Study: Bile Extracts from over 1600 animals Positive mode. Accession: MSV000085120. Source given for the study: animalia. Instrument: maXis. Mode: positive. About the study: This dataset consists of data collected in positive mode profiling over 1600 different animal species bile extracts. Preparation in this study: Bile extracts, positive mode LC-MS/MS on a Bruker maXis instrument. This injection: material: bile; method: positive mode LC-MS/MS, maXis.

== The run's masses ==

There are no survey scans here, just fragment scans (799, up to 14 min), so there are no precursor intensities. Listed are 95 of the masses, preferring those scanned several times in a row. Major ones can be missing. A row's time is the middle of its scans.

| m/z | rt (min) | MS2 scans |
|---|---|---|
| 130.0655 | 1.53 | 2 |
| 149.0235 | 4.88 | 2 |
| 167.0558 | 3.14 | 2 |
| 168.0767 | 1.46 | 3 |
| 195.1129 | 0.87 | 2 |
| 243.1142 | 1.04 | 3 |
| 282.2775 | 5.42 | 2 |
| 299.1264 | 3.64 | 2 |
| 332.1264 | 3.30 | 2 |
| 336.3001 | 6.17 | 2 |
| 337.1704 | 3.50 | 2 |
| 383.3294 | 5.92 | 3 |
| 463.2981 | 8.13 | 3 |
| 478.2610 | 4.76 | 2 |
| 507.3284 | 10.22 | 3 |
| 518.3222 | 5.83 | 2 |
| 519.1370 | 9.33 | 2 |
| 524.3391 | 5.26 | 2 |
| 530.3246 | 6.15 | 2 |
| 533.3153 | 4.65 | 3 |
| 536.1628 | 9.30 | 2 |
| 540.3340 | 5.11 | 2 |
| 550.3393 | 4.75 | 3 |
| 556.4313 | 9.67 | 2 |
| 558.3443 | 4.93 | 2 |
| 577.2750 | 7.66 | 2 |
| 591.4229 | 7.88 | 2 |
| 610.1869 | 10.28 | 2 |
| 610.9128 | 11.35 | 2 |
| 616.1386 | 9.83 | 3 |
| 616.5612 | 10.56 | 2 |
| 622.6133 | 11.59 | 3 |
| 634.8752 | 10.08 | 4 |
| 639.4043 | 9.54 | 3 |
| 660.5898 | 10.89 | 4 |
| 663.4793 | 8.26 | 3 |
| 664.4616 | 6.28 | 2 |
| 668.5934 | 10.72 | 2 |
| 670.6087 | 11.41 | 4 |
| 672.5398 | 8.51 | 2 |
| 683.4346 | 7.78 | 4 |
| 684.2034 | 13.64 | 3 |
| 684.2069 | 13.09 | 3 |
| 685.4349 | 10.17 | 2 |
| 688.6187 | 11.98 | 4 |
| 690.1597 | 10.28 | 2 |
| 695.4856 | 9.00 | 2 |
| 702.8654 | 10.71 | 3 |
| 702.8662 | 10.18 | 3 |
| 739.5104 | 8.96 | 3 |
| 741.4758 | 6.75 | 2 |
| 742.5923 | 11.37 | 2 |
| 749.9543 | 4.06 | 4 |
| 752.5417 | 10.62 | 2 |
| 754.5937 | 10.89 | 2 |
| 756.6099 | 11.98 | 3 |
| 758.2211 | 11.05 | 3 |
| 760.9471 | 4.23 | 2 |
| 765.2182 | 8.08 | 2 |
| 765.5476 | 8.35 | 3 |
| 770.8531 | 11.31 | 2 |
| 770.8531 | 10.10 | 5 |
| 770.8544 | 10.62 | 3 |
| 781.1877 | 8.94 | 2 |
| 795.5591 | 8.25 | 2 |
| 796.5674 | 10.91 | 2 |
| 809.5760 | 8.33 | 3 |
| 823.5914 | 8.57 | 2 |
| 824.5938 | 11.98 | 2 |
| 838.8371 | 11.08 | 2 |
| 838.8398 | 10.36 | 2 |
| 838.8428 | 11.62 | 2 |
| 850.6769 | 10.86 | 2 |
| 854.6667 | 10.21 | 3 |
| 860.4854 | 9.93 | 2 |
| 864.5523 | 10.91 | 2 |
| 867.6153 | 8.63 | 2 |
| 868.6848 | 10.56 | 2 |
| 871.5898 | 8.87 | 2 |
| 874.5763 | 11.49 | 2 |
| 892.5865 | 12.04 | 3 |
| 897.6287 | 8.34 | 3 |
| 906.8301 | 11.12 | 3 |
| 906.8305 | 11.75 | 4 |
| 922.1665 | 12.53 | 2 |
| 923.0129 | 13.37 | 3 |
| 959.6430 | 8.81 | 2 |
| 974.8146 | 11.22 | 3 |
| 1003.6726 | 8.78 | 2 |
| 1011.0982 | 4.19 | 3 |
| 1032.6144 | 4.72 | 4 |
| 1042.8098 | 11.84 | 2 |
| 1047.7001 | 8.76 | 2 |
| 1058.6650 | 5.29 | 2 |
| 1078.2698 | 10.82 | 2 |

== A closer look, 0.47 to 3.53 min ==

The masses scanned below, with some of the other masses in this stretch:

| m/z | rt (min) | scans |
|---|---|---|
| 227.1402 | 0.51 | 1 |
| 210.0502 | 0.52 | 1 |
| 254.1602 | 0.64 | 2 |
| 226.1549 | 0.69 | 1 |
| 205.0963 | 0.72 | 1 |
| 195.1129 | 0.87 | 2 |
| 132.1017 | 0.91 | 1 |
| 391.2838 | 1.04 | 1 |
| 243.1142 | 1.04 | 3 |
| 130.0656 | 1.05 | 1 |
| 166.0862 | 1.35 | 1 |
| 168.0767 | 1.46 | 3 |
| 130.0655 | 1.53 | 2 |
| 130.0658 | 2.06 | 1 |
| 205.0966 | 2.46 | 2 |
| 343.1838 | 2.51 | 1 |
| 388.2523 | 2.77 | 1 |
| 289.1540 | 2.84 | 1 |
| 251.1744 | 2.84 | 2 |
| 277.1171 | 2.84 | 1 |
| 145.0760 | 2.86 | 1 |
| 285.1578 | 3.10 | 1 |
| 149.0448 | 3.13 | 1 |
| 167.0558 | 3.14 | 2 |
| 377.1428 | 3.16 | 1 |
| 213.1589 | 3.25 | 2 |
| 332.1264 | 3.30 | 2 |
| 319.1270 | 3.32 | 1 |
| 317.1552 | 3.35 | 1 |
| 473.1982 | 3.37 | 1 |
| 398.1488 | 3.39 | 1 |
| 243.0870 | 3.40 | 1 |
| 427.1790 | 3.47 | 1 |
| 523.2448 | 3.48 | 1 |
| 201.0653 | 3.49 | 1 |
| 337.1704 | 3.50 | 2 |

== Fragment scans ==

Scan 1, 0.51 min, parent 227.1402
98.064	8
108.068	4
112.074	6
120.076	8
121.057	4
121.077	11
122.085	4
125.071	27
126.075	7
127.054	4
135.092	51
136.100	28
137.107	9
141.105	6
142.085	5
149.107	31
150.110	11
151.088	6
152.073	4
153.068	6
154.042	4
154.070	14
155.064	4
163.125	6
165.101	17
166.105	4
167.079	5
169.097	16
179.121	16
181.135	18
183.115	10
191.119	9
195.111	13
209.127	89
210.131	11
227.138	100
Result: Losses from the precursor: 2 H2O to 191.119, CH2O2 to 181.135. Small ions: 149.107 C9H13N2+, 137.107 C8H13N2+.

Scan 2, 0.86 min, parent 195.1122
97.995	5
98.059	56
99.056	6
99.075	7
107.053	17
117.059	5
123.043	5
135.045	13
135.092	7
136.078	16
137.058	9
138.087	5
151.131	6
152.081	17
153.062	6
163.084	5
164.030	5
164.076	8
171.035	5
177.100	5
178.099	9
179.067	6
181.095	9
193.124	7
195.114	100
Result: Best ion formula, uncertain: C10H15N2O2+.

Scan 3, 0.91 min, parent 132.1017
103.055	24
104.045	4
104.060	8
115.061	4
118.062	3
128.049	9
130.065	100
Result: Best ion formula, uncertain: C6H14NO2+. Some main peaks are unassigned, so the spectrum may be mixed.

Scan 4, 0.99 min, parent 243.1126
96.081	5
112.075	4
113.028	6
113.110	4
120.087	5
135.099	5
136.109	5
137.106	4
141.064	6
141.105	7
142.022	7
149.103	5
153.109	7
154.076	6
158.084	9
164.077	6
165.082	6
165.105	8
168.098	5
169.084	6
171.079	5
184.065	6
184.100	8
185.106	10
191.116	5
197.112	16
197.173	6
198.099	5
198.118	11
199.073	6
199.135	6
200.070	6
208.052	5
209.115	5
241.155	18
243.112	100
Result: Best ion formula, uncertain: C14H15N2O2+.

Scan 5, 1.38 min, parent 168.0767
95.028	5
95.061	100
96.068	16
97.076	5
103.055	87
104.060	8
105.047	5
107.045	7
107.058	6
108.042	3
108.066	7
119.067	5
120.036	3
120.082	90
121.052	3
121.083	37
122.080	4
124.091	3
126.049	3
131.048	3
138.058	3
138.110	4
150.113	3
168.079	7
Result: [M+H]+ of C7H9N3O2; best candidate, uncertain: Spinacine, O=C(O)C1Cc2[nH]cnc2CN1. Some main peaks are unassigned, so the spectrum may be mixed.

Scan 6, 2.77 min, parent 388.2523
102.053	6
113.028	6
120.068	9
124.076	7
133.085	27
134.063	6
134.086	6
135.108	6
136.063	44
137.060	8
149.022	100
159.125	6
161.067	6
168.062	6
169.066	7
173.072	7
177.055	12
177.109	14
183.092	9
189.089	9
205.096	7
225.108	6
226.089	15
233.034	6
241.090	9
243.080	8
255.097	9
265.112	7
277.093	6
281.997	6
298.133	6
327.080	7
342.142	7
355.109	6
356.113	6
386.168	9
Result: Best ion formula, uncertain: C16H38NO9+. This scan alone may not settle the call. Some main peaks are unassigned, so the spectrum may be mixed.

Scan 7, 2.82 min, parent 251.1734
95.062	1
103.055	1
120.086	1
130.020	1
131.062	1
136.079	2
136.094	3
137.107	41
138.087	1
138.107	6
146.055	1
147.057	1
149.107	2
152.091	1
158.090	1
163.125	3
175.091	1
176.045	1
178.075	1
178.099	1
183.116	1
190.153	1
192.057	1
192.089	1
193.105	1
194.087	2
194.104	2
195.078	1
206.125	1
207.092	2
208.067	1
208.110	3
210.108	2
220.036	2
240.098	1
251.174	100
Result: Small ions: 149.107 C9H13N2+, 137.107 C8H13N2+.

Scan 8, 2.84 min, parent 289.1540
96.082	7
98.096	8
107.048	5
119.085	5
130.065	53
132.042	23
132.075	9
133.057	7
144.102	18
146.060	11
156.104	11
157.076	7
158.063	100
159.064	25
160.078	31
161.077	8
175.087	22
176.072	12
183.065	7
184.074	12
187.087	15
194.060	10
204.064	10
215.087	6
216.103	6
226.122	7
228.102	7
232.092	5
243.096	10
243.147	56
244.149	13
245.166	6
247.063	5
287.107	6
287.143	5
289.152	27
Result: Best ion formula, uncertain: C16H21N2O3+. This scan alone may not settle the call.

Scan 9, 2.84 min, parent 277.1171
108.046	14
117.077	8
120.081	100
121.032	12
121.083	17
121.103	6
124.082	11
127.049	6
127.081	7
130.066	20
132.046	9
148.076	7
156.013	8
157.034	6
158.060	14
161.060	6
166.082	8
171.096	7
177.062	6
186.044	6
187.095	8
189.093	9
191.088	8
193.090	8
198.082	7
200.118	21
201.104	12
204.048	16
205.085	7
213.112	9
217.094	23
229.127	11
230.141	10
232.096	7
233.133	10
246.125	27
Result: Best ion formula, uncertain: C14H17N2O4+.

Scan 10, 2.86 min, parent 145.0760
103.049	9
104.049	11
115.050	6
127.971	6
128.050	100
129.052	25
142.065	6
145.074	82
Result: Tentative formulas, best first: C9H9N2+ 0.92. If right, neutral C9H8N2, [M+H]+. If C9H9N2+: assigned ions: 128.050 C9H6N+, 104.049 C7H6N+. Losses from the precursor: NH3 to 128.050.

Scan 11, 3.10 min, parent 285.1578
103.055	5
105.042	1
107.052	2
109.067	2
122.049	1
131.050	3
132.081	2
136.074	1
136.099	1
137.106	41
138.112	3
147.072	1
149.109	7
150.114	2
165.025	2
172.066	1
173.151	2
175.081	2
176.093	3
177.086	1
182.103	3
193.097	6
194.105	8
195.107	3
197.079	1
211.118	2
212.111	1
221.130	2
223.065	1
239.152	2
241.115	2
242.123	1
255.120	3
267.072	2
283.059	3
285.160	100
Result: Best ion formula, uncertain: C17H21N2O2+.
Peak assignments: 103.055 C8H7+ | 132.081 C9H10N+ | 137.106 C8H13N2+ | 193.097 C10H13N2O2+ loss of C7H8 | 194.105 C10H14N2O2+• | 239.152 C16H19N2+ loss of CH2O2
Structure candidates for C17H20N2O2 [M+H]+, most likely first: tropicamide, CCN(Cc1ccncc1)C(=O)C(CO)c1ccccc1, p=0.28 | something else, p=0.72

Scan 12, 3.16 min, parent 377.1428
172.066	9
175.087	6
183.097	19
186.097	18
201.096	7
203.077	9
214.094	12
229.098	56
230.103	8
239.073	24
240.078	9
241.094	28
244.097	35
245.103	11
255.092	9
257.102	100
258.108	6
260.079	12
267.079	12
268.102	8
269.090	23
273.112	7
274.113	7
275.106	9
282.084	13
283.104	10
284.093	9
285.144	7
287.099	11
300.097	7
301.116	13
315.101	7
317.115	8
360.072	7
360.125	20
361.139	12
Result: Ion C17H21N4O6+, likely [M+H]+ of C17H20N4O6; structure open. This scan alone may not settle the call.
Peak assignments: 175.087 C10H11N2O+ | 183.097 C5H15N2O5+ | 203.077 C6H11N4O4+ | 214.094 C9H14N2O4+• | 229.098 C13H13N2O2+ | 241.094 C9H13N4O4+ | 244.097 C14H14NO3+ | 260.079 C13H12N2O4+• | 269.090 C15H13N2O3+ | 282.084 C12H14N2O6+• | 284.093 C16H14NO4+ loss of CH7N3O2 | 287.099 C10H15N4O6+ loss of C7H6 | 300.097 C15H14N3O4+ loss of C2H7NO2 | 317.115 C16H17N2O5+ loss of CH4N2O
Structure candidates for C17H20N4O6 [M+H]+, most likely first: Riboflavin, Cc1cc2nc3c(=O)[nH]c(=O)nc-3n(CC(O)C(O)C(O)CO)c2cc1C, p=0.28 | C=c1nc2c(c(=O)[nH]1)=Nc1cc(C)c(O)cc1N2CC(O)C(O)C(O)CO, p=0.04 | Cc1cc2c(cc1C)N(CC(=O)C(O)C(O)CO)C1=NC(=O)NC(=O)C1N2, p=0.03 | something else, p=0.65

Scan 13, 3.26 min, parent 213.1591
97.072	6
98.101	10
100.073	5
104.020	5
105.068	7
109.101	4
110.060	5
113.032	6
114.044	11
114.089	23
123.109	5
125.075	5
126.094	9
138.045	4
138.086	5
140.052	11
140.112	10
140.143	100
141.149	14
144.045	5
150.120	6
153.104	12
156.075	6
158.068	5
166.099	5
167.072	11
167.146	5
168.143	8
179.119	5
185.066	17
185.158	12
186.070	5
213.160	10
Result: Ion C11H21N2O2+, likely [M+H]+ of C11H20N2O2; structure open.

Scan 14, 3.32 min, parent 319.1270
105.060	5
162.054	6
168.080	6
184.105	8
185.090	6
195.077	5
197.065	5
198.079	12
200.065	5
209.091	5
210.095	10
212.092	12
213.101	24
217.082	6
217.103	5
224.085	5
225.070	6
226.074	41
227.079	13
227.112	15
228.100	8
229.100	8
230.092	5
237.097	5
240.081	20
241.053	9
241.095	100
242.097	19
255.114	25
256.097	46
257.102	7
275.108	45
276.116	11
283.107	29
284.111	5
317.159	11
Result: Ion C16H19N2O5+, likely [M+H]+ of C16H18N2O5; structure open.
Peak assignments: 162.054 C9H8NO2+ | 168.080 C12H10N+ | 195.077 C9H11N2O3+ | 198.079 C12H10N2O+• | 209.091 C10H13N2O3+ | 212.092 C10H14NO4+ | 213.101 C13H13N2O+ | 217.082 C8H13N2O5+ | 226.074 C13H10N2O2+• | 241.095 C11H15NO5+• | 255.114 C15H15N2O2+ loss of CH2O2 + H2O | 256.097 C15H14NO3+ loss of CH5NO2 | 283.107 C16H15N2O3+ loss of 2 H2O
Structure candidates for C16H18N2O5 [M+H]+, most likely first: C=CC1=C(C)C(O)(C=C2NC(=O)C(CCC(=O)O)=C2C)NC1=O, p=0.09 | C=CC1=C(C)C(=O)NC1(O)C=C1NC(=O)C(CCC(=O)O)=C1C, p=0.08 | C=CC1=C(C)C(=O)NC1=CC1(O)NC(=O)C(CCC(=O)O)=C1C, p=0.05 | something else, p=0.78

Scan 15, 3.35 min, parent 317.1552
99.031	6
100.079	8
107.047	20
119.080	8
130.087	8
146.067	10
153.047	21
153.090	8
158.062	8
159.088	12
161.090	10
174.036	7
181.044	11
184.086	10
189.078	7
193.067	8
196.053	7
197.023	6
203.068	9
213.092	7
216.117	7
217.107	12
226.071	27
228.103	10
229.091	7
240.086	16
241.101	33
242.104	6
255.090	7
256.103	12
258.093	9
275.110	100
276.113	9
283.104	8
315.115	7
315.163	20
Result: Losses from the precursor: C3H6 to 275.110. Small ions: 130.087 C6H12NO2+.

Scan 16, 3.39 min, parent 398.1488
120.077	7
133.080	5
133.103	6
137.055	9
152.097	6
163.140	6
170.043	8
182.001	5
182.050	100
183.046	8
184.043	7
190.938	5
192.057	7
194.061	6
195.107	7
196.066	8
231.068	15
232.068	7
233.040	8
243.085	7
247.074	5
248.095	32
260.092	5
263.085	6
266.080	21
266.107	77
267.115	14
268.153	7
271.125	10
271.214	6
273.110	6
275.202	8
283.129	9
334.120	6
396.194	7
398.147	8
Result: [M+H]+ of C16H23N5O5S; a weak lead is 2-Methylthioribosyl-trans-zeatin, CSc1nc(NCC=C(C)CO)c2ncn(C3OC(CO)C(O)C3O)c2n1 or something close to it. Likely class: Purine nucleosides.
Peak assignments: 120.077 C3H10N3O2+ | 133.080 C5H13N2S+ | 133.103 C7H17S+ | 137.055 C3H9N2O4+ | 182.001 C6H4N3O2S+ | 182.050 C6H8N5S+ | 184.043 C8H10NO2S+ | 194.061 C13H8NO+ | 232.068 C6H10N5O5+ | 247.074 C9H15N2O4S+ | 263.085 C13H15N2O2S+ | 266.080 C8H16N3O5S+ | 266.107 C11H16N5OS+ | 267.115 C13H19N2O2S+ | 268.153 C14H22NO4+ | 283.129 C13H19N2O5+ | 398.147 C16H24N5O5S+ (precursor)
Structure candidates for C16H23N5O5S [M+H]+, most likely first: 2-Methylthioribosyl-trans-zeatin, CSc1nc(NCC=C(C)CO)c2ncn(C3OC(CO)C(O)C3O)c2n1, p=0.40 | CSc1nc(NC(O)C=C(C)C)c2ncn(C3OC(CO)C(O)C3O)c2n1, p=0.08 | C=C(C)CC(O)Nc1nc(SC)nc2c1ncn2C1OC(CO)C(O)C1O, p=0.04 | CSc1nc(NC=CCCCO)c2ncn(C3OC(CO)C(O)C3O)c2n1, p=0.03 | something else, p=0.45

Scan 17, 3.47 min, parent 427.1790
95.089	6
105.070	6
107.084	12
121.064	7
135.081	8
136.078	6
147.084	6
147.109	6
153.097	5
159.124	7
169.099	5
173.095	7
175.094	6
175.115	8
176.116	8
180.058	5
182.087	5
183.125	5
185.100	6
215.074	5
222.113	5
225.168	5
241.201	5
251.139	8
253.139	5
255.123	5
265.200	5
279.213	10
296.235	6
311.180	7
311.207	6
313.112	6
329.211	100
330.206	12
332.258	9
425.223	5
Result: Best ion formula, uncertain: C21H31O7S+. This scan alone may not settle the call.
Peak assignments: 105.070 C8H9+ | 121.064 C8H9O+ | 135.081 C9H11O+ | 147.084 C7H15OS+ | 173.095 C12H13O+ | 175.115 C9H19OS+ | 185.100 C10H17OS+ | 215.074 C10H15O3S+ | 225.168 C14H25S+ | 255.123 C13H19O5+ | 313.112 C15H21O5S+ | 329.211 C21H29O3+ loss of H2O4S

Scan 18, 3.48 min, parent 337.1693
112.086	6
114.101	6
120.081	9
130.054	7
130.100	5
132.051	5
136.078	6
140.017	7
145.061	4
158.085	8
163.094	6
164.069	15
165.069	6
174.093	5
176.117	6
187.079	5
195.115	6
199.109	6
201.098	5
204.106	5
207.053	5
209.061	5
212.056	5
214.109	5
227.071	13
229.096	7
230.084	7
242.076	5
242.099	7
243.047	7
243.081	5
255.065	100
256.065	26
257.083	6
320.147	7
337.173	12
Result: Small ions: 120.081 C8H10N+, 114.101 C5H12N3+.

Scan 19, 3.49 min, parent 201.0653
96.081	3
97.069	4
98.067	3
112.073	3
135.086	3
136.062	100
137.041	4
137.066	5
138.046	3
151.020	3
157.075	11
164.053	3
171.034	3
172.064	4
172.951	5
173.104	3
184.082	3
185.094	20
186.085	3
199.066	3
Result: Tentative formulas, best first: C11H9N2O2+ 0.42. Losses from the precursor: CO2 to 157.075. Small ions: 157.075 C10H9N2+.

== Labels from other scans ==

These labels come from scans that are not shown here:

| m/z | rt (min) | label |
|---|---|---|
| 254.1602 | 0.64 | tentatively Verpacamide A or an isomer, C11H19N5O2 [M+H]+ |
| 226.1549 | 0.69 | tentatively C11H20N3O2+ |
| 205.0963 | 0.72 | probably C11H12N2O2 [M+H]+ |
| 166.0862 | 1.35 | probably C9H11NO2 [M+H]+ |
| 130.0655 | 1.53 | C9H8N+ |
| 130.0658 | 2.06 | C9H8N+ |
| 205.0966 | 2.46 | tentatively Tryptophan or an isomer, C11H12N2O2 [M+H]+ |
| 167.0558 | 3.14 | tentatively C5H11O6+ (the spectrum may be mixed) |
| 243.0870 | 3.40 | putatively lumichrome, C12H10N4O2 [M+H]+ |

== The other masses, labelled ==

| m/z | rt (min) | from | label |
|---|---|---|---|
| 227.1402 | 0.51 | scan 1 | unassigned |
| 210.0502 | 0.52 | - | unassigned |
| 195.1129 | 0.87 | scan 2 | tentatively C10H15N2O2+ |
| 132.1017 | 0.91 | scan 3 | tentatively C6H14NO2+ (the spectrum may be mixed) |
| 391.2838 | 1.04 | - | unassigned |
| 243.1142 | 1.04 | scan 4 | tentatively C14H15N2O2+ |
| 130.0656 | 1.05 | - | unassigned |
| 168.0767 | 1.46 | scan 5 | tentatively Spinacine, C7H9N3O2 [M+H]+ (the spectrum may be mixed) |
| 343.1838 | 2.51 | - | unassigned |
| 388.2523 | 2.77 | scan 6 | tentatively C16H38NO9+ (the spectrum may be mixed) |
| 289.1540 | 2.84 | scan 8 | tentatively C16H21N2O3+ |
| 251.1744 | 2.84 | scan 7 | unassigned |
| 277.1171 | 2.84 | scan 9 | tentatively C14H17N2O4+ |
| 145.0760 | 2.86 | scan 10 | unassigned |
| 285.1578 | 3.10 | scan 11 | tentatively C17H21N2O2+ |
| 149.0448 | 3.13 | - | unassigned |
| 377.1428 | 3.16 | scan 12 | probably C17H20N4O6 [M+H]+ |
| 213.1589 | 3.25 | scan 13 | probably C11H20N2O2 [M+H]+ |
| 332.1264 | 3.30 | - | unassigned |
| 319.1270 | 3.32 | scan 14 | probably C16H18N2O5 [M+H]+ |
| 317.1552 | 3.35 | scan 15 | unassigned |
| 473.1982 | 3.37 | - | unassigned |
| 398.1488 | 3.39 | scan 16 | tentatively 2-Methylthioribosyl-trans-zeatin or an isomer, C16H23N5O5S [M+H]+ |
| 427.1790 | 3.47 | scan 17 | tentatively C21H31O7S+ |
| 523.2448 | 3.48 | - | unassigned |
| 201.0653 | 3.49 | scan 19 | unassigned |
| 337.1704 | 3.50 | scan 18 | unassigned |